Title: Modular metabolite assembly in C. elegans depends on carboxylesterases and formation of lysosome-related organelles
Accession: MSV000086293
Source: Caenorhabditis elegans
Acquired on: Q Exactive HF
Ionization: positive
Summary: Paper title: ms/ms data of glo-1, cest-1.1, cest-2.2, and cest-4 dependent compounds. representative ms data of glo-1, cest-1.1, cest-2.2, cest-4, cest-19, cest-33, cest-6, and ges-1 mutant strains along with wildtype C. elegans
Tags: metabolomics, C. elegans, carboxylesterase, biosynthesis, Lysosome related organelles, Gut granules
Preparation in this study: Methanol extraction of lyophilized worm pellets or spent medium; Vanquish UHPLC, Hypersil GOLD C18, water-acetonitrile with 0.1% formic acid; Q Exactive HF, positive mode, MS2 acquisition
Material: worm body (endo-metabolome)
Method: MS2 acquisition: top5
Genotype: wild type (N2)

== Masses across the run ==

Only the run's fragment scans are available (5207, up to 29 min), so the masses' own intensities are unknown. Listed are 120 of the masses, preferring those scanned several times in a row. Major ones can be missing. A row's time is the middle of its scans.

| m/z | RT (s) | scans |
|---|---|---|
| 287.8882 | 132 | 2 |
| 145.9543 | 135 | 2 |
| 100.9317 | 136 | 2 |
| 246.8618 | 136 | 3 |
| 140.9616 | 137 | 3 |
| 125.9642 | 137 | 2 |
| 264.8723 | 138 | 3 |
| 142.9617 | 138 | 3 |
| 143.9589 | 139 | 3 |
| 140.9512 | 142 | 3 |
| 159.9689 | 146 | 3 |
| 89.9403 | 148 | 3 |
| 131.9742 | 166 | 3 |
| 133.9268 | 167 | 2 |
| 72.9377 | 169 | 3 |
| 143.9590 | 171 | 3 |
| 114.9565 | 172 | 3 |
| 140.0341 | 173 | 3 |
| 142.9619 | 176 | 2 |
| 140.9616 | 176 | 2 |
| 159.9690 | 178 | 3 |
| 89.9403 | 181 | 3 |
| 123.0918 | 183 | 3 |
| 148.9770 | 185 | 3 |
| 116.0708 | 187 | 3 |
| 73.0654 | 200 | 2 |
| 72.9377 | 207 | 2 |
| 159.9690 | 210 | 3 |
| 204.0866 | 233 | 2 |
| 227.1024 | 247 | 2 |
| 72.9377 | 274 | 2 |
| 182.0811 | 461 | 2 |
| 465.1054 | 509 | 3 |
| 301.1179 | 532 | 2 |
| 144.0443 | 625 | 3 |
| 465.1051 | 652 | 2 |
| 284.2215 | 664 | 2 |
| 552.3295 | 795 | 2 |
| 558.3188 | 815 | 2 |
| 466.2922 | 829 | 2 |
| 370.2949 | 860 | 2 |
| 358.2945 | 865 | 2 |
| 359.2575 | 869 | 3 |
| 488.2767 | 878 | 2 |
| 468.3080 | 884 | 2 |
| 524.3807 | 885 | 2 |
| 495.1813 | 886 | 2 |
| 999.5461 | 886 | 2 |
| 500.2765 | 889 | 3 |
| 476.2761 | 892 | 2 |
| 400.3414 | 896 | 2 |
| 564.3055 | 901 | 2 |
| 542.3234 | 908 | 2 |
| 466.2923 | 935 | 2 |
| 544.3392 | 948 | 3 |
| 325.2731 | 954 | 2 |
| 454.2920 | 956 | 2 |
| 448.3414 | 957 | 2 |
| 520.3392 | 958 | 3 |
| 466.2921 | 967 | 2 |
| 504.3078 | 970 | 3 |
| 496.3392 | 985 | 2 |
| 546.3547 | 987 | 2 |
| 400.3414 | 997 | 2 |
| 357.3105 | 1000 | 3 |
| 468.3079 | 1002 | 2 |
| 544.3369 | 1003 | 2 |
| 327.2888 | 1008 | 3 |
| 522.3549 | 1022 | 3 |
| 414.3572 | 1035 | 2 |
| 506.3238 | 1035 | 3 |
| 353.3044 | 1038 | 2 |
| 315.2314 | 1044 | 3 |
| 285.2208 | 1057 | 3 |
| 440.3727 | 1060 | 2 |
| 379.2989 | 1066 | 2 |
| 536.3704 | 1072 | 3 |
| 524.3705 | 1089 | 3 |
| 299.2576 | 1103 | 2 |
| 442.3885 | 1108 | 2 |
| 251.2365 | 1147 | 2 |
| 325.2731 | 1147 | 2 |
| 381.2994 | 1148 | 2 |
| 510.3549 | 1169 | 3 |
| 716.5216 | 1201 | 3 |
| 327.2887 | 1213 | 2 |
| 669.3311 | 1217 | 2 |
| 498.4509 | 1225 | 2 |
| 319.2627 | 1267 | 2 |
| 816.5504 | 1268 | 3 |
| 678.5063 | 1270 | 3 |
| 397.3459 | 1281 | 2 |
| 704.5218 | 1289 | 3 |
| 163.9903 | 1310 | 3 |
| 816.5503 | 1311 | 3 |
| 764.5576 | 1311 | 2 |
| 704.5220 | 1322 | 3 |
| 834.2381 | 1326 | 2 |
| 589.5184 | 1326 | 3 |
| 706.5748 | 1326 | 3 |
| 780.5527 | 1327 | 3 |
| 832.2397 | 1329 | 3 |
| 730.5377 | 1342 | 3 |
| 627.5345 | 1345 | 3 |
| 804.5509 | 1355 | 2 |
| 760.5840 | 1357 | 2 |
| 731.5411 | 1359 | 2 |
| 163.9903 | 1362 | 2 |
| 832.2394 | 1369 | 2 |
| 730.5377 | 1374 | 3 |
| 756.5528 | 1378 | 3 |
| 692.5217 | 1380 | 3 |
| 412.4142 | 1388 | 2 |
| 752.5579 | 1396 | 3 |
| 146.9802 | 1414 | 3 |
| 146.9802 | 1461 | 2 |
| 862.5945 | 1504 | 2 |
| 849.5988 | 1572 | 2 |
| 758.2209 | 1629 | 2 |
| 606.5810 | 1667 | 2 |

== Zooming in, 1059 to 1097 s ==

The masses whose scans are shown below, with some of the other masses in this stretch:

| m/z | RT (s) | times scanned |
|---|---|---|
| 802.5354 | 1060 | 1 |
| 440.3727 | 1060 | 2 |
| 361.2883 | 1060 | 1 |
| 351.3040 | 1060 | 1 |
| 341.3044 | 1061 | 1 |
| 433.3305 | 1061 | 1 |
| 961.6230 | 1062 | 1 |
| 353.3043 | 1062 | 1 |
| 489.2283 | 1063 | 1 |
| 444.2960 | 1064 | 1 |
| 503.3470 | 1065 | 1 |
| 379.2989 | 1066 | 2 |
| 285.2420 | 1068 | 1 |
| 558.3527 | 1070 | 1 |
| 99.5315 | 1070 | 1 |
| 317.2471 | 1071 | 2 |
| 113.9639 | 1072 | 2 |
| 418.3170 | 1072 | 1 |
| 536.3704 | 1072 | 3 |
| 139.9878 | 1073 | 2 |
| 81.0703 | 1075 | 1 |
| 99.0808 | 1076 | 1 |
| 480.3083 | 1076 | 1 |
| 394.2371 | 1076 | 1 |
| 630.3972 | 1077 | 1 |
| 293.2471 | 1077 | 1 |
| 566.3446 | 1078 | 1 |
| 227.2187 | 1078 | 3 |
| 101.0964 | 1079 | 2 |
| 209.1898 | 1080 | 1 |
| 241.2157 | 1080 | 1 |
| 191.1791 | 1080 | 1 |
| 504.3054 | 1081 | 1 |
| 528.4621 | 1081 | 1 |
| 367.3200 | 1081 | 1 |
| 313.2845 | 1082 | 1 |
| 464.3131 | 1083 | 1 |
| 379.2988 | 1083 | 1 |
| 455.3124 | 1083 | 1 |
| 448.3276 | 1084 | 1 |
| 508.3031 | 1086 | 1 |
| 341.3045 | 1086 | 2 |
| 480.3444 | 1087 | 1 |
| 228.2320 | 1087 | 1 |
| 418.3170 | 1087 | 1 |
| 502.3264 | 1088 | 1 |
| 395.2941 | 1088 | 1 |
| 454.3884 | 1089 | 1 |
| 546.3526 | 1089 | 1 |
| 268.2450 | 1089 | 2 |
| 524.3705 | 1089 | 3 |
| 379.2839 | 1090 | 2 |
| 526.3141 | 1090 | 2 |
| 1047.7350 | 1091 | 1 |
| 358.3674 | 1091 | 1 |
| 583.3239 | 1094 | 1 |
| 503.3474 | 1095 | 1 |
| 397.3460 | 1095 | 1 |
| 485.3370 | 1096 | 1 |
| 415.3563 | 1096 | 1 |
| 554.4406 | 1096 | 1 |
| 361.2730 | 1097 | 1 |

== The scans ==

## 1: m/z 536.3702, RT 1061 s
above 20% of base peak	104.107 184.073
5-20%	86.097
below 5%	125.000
Lipid: LPC 19:1 (C27H54NO7P, [M+H]+).
Annotated peaks: 184.073 = C5H15NO4P+; 104.107 = C5H14NO+; 86.097 = C5H12N+

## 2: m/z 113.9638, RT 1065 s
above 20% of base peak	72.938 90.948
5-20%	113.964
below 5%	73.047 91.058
Likely iron adduct ion: FeC2H4NO+.

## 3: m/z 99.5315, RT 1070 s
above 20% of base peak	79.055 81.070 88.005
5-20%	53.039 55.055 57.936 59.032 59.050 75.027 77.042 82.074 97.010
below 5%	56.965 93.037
No confident match or formula.

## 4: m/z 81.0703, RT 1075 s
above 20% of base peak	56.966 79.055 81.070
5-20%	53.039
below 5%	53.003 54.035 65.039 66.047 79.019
Neutral losses: C2H4 to 53.039. Low-mass fragments fit 79.055 C6H7+.

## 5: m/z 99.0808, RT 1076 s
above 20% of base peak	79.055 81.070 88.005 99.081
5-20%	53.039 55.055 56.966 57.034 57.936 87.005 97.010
C6H11O+; most likely C6H10O as [M+H]+. No structure assigned.
Ranked candidates for C6H10O [M+H]+: Cyclohexanone, O=C1CCCCC1 (10%); other (90%)
Annotated peaks: 99.081 = C6H11O+ (precursor); 81.070 = C6H9+ loss of H2O; 57.034 = C3H5O+ loss of C3H6; 55.055 = C4H7+ loss of C2H4O; 53.039 = C4H5+ loss of C2H6O

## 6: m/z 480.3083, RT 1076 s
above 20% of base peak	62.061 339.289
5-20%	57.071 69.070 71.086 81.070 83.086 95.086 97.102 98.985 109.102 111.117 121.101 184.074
Composition C23H47NO7P+; not identified further. Likely class: Glycerophospholipids.
Annotated peaks: 184.074 = C5H15NO4P+; 121.101 = C9H13+; 111.117 = C8H15+; 109.102 = C8H13+; 98.985 = H4O4P+; 97.102 = C7H13+; 95.086 = C7H11+; 83.086 = C6H11+; 81.070 = C6H9+; 71.086 = C5H11+; 69.070 = C5H9+; 62.061 = C2H8NO+; 57.071 = C4H9+

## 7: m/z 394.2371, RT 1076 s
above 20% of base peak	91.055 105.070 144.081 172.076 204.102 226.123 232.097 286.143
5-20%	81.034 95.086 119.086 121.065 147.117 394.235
Tentative composition C25H32NO3+.
Annotated peaks: 394.235 = C25H32NO3+ (precursor); 232.097 = C13H14NO3+ loss of C12H18; 226.123 = C15H16NO+ loss of C10H16O2; 204.102 = C12H14NO2+ loss of C13H18O; 172.076 = C11H10NO+; 147.117 = C11H15+; 144.081 = C10H10N+; 121.065 = C8H9O+; 119.086 = C9H11+; 105.070 = C8H9+; 95.086 = C7H11+; 91.055 = C7H7+; 81.034 = C5H5O+

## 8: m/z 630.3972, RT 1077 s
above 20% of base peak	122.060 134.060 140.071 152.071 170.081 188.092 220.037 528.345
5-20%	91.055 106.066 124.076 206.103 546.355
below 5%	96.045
Ranked ion formulas (unconfirmed): C29H61NO11P+ 0.26; C34H57NNaO8+ 0.10. Low-mass fragments fit 152.071 C8H10NO2+, 140.071 C7H10NO2+, 134.060 C8H8NO+, 124.076 C7H10NO+, 122.060 C7H8NO+, 106.066 C7H8N+, 91.055 C7H7+.

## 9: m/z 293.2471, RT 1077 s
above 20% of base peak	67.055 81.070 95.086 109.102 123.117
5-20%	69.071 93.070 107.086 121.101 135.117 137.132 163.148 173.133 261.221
A weak lead: FA 18:3 methyl ester, C19H32O2, [M+H]+.
Annotated peaks: 163.148 = C12H19+ loss of C7H14O2; 137.132 = C10H17+ loss of C9H16O2; 135.117 = C10H15+ loss of C9H18O2; 123.117 = C9H15+ loss of C10H18O2; 121.101 = C9H13+ loss of C10H20O2; 109.102 = C8H13+ loss of C11H20O2; 107.086 = C8H11+ loss of C11H22O2; 95.086 = C7H11+ loss of C12H22O2; 93.070 = C7H9+; 81.070 = C6H9+; 69.071 = C5H9+; 67.055 = C5H7+

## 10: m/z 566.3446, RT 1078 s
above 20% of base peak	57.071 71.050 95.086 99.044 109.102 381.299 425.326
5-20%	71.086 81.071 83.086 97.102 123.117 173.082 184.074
Low-mass fragments fit 123.117 C9H15+, 109.102 C8H13+, 99.044 C5H7O2+, 97.102 C7H13+, 95.086 C7H11+, 71.050 C4H7O+.

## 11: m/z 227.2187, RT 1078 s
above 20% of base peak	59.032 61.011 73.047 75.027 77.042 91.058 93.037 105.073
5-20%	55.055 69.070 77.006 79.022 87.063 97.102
Unassigned.

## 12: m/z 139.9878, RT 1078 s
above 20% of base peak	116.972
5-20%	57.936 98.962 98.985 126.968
Reads as inorganic or metal-containing ion.

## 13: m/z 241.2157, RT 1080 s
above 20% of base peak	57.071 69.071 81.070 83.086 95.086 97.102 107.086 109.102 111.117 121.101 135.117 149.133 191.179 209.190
C15H29O2+; most likely C15H28O2 as [M+H]+. No structure assigned. Likely class: Fatty Acyls.
Annotated peaks: 209.190 = C14H25O+ loss of CH4O; 191.179 = C14H23+; 121.101 = C9H13+; 111.117 = C8H15+ loss of C7H14O2; 109.102 = C8H13+ loss of C7H16O2; 107.086 = C8H11+; 97.102 = C7H13+ loss of C8H16O2; 95.086 = C7H11+ loss of C8H18O2; 83.086 = C6H11+ loss of C9H18O2; 81.070 = C6H9+ loss of C9H20O2; 69.071 = C5H9+ loss of C10H20O2; 57.071 = C4H9+ loss of C11H20O2

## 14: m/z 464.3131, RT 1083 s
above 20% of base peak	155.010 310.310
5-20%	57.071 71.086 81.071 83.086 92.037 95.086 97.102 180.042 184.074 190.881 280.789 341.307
Tentative composition C23H47NO6P+.
Annotated peaks: 341.307 = C21H41O3+ loss of C2H6NO3P; 184.074 = C5H15NO4P+; 180.042 = C5H11NO4P+; 155.010 = C3H8O5P+; 97.102 = C7H13+; 95.086 = C7H11+; 83.086 = C6H11+; 81.071 = C6H9+; 71.086 = C5H11+; 57.071 = C4H9+

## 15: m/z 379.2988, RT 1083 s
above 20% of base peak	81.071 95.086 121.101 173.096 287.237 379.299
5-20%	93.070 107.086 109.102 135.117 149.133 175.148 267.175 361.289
Composition C27H39O+; not identified further. This ion alone may not settle the call.
Annotated peaks: 379.299 = C27H39O+ (precursor); 361.289 = C27H37+ loss of H2O; 267.175 = C19H23O+ loss of C8H16; 175.148 = C13H19+; 173.096 = C12H13O+; 149.133 = C11H17+; 135.117 = C10H15+; 121.101 = C9H13+; 109.102 = C8H13+; 107.086 = C8H11+; 95.086 = C7H11+; 93.070 = C7H9+; 81.071 = C6H9+

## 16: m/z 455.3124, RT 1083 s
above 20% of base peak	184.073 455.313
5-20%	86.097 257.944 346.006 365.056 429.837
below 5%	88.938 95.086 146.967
Low-mass fragments fit 95.086 C7H11+, 86.097 C5H12N+.

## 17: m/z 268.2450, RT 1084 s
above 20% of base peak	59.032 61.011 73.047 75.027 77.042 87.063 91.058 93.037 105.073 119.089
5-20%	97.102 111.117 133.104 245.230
Unknown.

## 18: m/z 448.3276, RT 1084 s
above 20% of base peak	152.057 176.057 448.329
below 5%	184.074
Ranked ion formulas (unconfirmed): C24H50NO2S2+ 0.89. The first would be C24H49NO2S2 as [M+H]+. Under C24H50NO2S2+: assigned product ions: 176.057 C7H14NS2+, 152.057 C5H14NS2+.

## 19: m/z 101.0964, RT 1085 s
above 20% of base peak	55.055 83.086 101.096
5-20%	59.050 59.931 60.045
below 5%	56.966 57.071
C6H13O+; most likely C6H12O as [M+H]+. No structure assigned.
Ranked candidates for C6H12O [M+H]+: Ethyl isopropyl ketone, CCC(=O)C(C)C (12%); Methyl isobutyl ketone, CC(=O)CC(C)C (3%); other (85%)
Annotated peaks: 101.096 = C6H13O+ (precursor); 83.086 = C6H11+ loss of H2O; 59.050 = C3H7O+ loss of C3H6; 57.071 = C4H9+ loss of C2H4O; 55.055 = C4H7+ loss of C2H6O

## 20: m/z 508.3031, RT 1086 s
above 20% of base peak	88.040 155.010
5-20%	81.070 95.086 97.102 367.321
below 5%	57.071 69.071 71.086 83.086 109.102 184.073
Tentative composition C24H47NO8P+. Likely class: Glycerophospholipids.
Annotated peaks: 367.321 = C23H43O3+ loss of CH4NO5P; 184.073 = C5H15NO4P+; 155.010 = C3H8O5P+; 97.102 = C7H13+; 95.086 = C7H11+; 88.040 = C3H6NO2+; 83.086 = C6H11+; 81.070 = C6H9+; 57.071 = C4H9+

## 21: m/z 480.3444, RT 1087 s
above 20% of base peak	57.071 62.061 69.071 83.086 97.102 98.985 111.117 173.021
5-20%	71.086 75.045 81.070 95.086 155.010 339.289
Probably LPE O-19:1, C24H50NO6P, as [M+H]+.
Annotated peaks: 173.021 = C3H10O6P+; 155.010 = C3H8O5P+; 111.117 = C8H15+; 98.985 = H4O4P+; 97.102 = C7H13+; 95.086 = C7H11+; 83.086 = C6H11+; 81.070 = C6H9+; 75.045 = C3H7O2+; 71.086 = C5H11+; 69.071 = C5H9+; 62.061 = C2H8NO+; 57.071 = C4H9+

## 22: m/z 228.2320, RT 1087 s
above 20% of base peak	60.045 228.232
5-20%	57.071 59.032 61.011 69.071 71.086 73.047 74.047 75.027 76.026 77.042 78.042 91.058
Tentative composition C14H30NO+.

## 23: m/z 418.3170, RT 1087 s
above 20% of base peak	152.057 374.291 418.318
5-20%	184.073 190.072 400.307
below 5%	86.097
Ranked ion formulas (unconfirmed): C22H44NO6+ 0.60. The first would be C22H43NO6 as [M+H]+. Under C22H44NO6+: fragments: 400.307 C22H42NO5+, 374.291 C20H40NO5+, 190.072 C7H12NO5+, 152.057 C4H10NO5+.

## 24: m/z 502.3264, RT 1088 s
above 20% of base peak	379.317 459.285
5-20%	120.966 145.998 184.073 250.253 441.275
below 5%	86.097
Appears at about the same time as scan 21, and the two masses fit one molecule, C24H50NO6P, as [M+H]+ there and [M+Na]+ here. The ion is then C24H50NNaO6P+.
Annotated peaks: 459.285 = C22H45NaO6P+ loss of C2H5N; 441.275 = C22H43NaO5P+ loss of C2H7NO; 250.253 = C17H32N+; 145.998 = C2H6NNaO3P+; 86.097 = C5H12N+

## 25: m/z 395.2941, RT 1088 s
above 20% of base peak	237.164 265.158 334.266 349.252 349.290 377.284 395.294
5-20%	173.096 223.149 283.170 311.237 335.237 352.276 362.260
Neutral losses: H2O to 377.284, CH2O2 to 349.290.

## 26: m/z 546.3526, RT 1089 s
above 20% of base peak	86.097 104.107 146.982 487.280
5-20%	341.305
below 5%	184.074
C26H54NNaO7P+; most likely C26H54NO7P as [M+Na]+. No structure assigned. Likely class: Glycerophospholipids.
Annotated peaks: 487.280 = C23H45NaO7P+ loss of C3H9N; 146.982 = C2H5NaO4P+; 104.107 = C5H14NO+; 86.097 = C5H12N+

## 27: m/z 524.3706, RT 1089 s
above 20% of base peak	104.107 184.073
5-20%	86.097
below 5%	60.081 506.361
Comes out with scan 26, and together they fit one molecule, C26H54NO7P, as [M+Na]+ there and [M+H]+ here. Lipid: LPC 18:0 (C26H54NO7P, [M+H]+). The spectrum gives chain length, not branching or attachment site.
Annotated peaks: 184.073 = C5H15NO4P+; 104.107 = C5H14NO+; 86.097 = C5H12N+

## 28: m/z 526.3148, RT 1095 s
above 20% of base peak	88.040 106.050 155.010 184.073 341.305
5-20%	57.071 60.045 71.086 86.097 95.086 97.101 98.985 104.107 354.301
Composition C24H49NO9P+; not identified further. Likely class: Glycerophospholipids.
Annotated peaks: 354.301 = C21H40NO3+ loss of C3H9O6P; 184.073 = C5H15NO4P+; 155.010 = C3H8O5P+; 106.050 = C3H8NO3+; 104.107 = C5H14NO+; 98.985 = H4O4P+; 97.101 = C7H13+; 95.086 = C7H11+; 88.040 = C3H6NO2+; 86.097 = C5H12N+; 71.086 = C5H11+; 60.045 = C2H6NO+; 57.071 = C4H9+

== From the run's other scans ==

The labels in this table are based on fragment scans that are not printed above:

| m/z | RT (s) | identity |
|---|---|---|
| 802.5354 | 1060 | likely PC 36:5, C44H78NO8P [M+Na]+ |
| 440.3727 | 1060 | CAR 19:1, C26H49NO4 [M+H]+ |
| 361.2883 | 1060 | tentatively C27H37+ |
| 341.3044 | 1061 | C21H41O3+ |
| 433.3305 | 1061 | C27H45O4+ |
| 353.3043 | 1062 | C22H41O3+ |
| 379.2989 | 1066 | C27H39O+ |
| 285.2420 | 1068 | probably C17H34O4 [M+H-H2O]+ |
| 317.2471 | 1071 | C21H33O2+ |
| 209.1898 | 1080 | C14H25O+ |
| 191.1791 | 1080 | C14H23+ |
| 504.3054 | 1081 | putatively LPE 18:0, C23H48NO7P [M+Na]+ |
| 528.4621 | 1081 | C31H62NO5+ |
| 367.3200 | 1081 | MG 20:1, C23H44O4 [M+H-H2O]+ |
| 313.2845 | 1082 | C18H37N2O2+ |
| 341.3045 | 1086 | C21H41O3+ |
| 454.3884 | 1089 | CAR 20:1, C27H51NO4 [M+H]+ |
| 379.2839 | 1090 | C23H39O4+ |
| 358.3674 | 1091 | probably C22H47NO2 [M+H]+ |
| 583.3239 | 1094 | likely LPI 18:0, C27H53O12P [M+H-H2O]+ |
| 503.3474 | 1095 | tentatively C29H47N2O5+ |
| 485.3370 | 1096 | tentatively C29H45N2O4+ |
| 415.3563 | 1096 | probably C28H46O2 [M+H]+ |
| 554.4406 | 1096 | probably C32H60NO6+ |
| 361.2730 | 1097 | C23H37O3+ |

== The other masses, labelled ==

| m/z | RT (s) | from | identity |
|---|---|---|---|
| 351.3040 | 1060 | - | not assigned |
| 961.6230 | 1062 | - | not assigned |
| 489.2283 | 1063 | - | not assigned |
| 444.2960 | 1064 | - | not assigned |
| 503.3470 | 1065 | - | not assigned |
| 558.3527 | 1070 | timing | probably [M+Na]+ of the molecule that gives 536.3704 (LPC 19:1) |
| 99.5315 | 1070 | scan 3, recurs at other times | not assigned (perhaps background, or a peak's tail) |
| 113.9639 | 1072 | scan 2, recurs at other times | probably an iron adduct ion (perhaps background, or a peak's tail) |
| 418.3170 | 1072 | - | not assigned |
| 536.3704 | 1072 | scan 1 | LPC 19:1, C27H54NO7P [M+H]+ |
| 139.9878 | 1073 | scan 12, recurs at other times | probably an inorganic or metal-containing ion (perhaps background, or a peak's tail) |
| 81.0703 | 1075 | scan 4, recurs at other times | not assigned (perhaps background, or a peak's tail) |
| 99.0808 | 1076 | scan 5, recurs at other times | probably C6H10O [M+H]+ (perhaps background, or a peak's tail) |
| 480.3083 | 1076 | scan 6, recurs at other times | C23H47NO7P+ (perhaps background, or a peak's tail) |
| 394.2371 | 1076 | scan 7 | tentatively C25H32NO3+ |
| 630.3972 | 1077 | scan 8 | not assigned |
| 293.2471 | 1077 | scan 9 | tentatively FA 18:3 methyl ester, C19H32O2 [M+H]+ |
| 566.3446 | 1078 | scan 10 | not assigned |
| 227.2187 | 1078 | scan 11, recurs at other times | not assigned (perhaps background, or a peak's tail) |
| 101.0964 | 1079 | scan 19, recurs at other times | probably C6H12O [M+H]+ (perhaps background, or a peak's tail) |
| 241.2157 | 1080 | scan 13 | probably C15H28O2 [M+H]+ |
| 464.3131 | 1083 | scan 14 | tentatively C23H47NO6P+ |
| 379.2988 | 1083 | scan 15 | probably C27H39O+ |
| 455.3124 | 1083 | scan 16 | not assigned |
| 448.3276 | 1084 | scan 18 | not assigned |
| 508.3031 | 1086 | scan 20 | tentatively C24H47NO8P+ |
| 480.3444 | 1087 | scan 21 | likely LPE O-19:1, C24H50NO6P [M+H]+ |
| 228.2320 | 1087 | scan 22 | tentatively C14H30NO+ |
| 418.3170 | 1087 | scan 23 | not assigned |
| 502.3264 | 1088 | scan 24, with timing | probably [M+Na]+ of the molecule that gives 480.3444 (likely LPE O-19:1) |
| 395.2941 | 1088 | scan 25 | not assigned |
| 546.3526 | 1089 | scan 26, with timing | probably [M+Na]+ of the molecule that gives 524.3705 (LPC 18:0) |
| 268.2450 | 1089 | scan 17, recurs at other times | not assigned (perhaps background, or a peak's tail) |
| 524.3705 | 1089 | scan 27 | LPC 18:0, C26H54NO7P [M+H]+ |
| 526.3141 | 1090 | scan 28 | C24H49NO9P+ |
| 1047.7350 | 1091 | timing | probably [2M+H]+ of the molecule that gives 524.3705 (LPC 18:0) |
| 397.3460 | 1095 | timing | probably [M+H-H2O]+ of the molecule that gives 415.3563 (C28H46O2) |

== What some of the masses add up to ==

- At 1072 s, 2 masses probably come from one molecule, LPC 19:1 (C27H54NO7P): 536.3704 [M+H]+ and 558.3527 [M+Na]+.
- At 1087 s, 2 masses probably come from one molecule, likely LPE O-19:1 (C24H50NO6P): 480.3444 [M+H]+ and 502.3264 [M+Na]+.
- At 1089 s, 3 masses probably come from one molecule, LPC 18:0 (C26H54NO7P): 524.3705 [M+H]+, 546.3526 [M+Na]+ and 1047.7350 [2M+H]+.
- At 1096 s, 2 masses probably come from one molecule, C28H46O2: 415.3563 [M+H]+ and 397.3460 [M+H-H2O]+.